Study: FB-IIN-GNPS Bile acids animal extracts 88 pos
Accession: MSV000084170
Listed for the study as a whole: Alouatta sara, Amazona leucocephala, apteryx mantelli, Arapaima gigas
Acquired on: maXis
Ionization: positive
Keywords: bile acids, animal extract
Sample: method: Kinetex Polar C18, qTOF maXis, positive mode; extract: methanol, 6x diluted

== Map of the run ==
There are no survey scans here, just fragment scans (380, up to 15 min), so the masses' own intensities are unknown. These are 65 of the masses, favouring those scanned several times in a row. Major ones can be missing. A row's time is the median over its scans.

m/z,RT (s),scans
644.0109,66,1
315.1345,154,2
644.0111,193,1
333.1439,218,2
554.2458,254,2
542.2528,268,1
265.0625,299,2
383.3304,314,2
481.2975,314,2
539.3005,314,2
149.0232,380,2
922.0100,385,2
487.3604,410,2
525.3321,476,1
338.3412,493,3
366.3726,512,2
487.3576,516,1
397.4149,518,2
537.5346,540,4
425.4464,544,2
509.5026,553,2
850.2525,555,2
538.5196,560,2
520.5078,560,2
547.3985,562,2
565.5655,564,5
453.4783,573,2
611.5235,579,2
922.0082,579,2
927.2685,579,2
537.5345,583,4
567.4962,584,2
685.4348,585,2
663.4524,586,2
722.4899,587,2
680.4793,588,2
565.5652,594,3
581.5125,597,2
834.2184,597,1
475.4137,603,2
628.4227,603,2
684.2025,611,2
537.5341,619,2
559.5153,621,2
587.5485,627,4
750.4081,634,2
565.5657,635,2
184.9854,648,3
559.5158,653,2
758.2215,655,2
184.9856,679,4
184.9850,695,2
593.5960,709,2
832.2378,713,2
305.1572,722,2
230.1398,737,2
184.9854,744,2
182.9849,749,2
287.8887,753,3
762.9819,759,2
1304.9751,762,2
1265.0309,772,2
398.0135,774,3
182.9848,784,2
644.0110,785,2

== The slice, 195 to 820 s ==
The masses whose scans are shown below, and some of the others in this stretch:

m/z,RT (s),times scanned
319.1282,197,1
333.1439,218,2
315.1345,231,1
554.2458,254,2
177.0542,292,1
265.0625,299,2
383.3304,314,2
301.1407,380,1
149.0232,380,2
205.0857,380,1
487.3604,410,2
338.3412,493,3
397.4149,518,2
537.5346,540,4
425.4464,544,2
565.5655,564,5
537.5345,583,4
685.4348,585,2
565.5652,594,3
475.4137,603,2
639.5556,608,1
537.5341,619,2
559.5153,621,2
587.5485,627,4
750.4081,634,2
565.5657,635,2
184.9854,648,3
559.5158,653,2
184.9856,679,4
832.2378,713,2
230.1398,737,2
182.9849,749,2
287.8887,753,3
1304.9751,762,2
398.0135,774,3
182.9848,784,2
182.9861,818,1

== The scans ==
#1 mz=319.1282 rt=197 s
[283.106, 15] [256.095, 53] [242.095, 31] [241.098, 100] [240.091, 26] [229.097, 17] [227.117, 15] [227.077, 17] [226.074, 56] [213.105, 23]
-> Ion formula C16H19N2O5+; adduct and structure open. Another ion of the same compound would help confirm this.

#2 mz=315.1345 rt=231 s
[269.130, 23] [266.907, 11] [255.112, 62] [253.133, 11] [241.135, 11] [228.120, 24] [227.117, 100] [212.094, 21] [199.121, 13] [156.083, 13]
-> Losses from the precursor: CH2O2 to 269.130, C2H2O3 to 241.135. Candidate ion formulas, none certain: C17H19N2O4+ 0.65. Top candidate: [M+H]+ of C17H18N2O4. Assuming C17H19N2O4+: assigned ions: 255.112 C15H15N2O2+, 253.133 C16H17N2O+, 227.117 C14H15N2O+.

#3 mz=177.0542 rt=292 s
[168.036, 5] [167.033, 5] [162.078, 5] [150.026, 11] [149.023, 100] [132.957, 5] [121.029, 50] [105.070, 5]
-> Ion formula probably C10H9O3+. The call may need more than this one scan.
Ranked candidates for C10H10O4 [M+H-H2O]+:
0.43 Monoethyl phthalate, CCOC(=O)c1ccccc1C(=O)O
0.57 not listed
Annotated peaks:
105.070: C8H9+ loss of C2O3
149.023: C8H5O3+ loss of C2H4

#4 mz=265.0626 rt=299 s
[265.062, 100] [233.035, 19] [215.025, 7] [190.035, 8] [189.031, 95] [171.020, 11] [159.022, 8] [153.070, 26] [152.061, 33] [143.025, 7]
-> [M+H]+ of C13H13O4P, probably methyl diphenyl phosphate, COP(=O)(Oc1ccccc1)Oc1ccccc1.
Ranked candidates for C13H13O4P [M+H]+:
0.70 methyl diphenyl phosphate, COP(=O)(Oc1ccccc1)Oc1ccccc1
0.30 not listed
Annotated peaks:
152.061: C12H8+•
153.070: C12H9+
171.020: C7H8O3P+ (*P(=O)(OC)Oc1ccccc1)
189.031: C7H10O4P+ (*OP(=O)(OC)Oc1ccccc1)
233.035: C12H10O3P+ loss of CH4O
265.062: C13H14O4P+ (precursor)

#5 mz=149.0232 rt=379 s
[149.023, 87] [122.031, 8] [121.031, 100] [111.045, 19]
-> Ion formula C8H5O3+; adduct and structure open. A better scan would help confirm this.

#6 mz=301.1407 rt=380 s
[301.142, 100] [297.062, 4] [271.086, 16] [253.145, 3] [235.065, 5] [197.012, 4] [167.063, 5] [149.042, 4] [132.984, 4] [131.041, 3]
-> Ion formula C16H22NaO4+; adduct and structure open. Another ion of the same compound would help confirm this.

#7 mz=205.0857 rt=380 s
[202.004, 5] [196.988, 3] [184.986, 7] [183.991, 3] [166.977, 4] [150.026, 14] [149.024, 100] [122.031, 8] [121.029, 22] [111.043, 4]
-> Likely formula C12H12O3 ([M+H]+, ion C12H13O3+).
Annotated peaks:
121.029: C7H5O2+ loss of C5H8O
149.024: C8H5O3+ loss of C4H8

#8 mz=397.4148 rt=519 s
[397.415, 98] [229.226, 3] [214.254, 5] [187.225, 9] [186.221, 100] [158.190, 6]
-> Tentatively 1,3-didodecylurea, CCCCCCCCCCCCNC(=O)NCCCCCCCCCCCC or a related isomer (C25H52N2O, [M+H]+). Likely class: Organic carbonic acids and derivatives.
Annotated peaks:
158.190: C10H24N+
186.221: C12H28N+
214.254: C14H32N+
397.415: C25H53N2O+ (precursor)

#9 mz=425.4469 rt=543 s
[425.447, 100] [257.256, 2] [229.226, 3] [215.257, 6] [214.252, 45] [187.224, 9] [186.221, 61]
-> Likely 1-dodecyl-3-tetradecylurea, CCCCCCCCCCCCCCNC(=O)NCCCCCCCCCCCC or a close isomer (C27H56N2O, [M+H]+). Likely class: Organic carbonic acids and derivatives.
Annotated peaks:
186.221: C12H28N+
214.252: C14H32N+
229.226: C13H29N2O+
425.447: C27H57N2O+ (precursor)

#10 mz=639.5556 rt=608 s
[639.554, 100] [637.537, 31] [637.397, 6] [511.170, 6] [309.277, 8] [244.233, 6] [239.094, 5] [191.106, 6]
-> Ion formula probably C39H75O6+.

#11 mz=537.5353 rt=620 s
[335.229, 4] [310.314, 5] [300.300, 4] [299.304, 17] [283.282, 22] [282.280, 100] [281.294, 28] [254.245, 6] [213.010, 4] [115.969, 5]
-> Tentatively N-[2-(hexadecanoylamino)ethyl]hexadecanamide, CCCCCCCCCCCCCCCC(=O)NCCNC(=O)CCCCCCCCCCCCCCC or a related isomer (C34H68N2O2, [M+H]+). Likely class: Fatty Acyls. A better scan would help confirm this.
Annotated peaks:
281.294: C18H37N2+
282.280: C18H36NO+
299.304: C18H39N2O+

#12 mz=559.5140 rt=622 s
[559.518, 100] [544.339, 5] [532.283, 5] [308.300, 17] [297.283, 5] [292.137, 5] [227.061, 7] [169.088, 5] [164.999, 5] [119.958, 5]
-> Appears at about the same time as scan 11, and together they fit one molecule, C34H68N2O2, as [M+H]+ there and [M+Na]+ here. That would make the ion C34H68N2NaO2+.

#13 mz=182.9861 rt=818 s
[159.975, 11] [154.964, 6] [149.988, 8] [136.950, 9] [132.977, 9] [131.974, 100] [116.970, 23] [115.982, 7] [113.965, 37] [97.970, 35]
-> Likely inorganic or metal-containing ion.

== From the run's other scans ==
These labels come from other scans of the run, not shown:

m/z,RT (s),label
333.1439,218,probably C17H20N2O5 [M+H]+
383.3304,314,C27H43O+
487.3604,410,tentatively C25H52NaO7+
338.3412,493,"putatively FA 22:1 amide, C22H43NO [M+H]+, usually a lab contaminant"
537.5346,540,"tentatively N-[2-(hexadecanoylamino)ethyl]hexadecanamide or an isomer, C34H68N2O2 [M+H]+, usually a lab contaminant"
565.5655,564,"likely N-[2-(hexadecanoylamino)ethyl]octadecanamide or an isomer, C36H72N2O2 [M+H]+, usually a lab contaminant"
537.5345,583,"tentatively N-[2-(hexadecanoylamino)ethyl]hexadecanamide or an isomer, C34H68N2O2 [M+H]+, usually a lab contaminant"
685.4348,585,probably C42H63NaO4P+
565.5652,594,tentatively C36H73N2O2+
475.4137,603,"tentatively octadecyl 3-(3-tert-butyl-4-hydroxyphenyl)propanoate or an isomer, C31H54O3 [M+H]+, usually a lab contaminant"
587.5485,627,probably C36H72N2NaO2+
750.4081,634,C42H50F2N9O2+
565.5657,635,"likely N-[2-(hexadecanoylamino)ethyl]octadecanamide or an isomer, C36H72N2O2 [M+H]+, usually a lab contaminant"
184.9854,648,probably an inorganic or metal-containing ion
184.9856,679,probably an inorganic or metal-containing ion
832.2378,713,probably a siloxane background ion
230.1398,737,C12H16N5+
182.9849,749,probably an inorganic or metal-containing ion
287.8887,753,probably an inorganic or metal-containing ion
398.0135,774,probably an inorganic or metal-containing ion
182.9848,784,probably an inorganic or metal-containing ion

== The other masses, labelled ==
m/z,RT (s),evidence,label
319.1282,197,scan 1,probably C16H19N2O5+
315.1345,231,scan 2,no label
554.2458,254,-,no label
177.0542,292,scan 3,tentatively C10H9O3+
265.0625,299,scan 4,"likely methyl diphenyl phosphate, C13H13O4P [M+H]+, usually a lab contaminant"
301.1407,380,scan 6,probably C16H22NaO4+
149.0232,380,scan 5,probably C8H5O3+
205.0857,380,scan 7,probably C12H12O3 [M+H]+
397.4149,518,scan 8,"tentatively 1,3-didodecylurea or an isomer, C25H52N2O [M+H]+, usually a lab contaminant"
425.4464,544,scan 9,"likely 1-dodecyl-3-tetradecylurea or an isomer, C27H56N2O [M+H]+, usually a lab contaminant"
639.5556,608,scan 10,tentatively C39H75O6+
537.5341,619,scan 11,"tentatively N-[2-(hexadecanoylamino)ethyl]hexadecanamide or an isomer, C34H68N2O2 [M+H]+, usually a lab contaminant"
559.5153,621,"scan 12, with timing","probably [M+Na]+ of the molecule that gives 537.5341 (tentatively N-[2-(hexadecanoylamino)ethyl]hexadecanamide or an isomer), usually a lab contaminant"
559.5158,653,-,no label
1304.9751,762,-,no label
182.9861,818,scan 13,probably an inorganic or metal-containing ion

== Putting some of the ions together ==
- At 619 s, 2 masses probably come from one molecule, tentatively N-[2-(hexadecanoylamino)ethyl]hexadecanamide or an isomer (C34H68N2O2), usually a lab contaminant: 537.5341 [M+H]+ and 559.5153 [M+Na]+.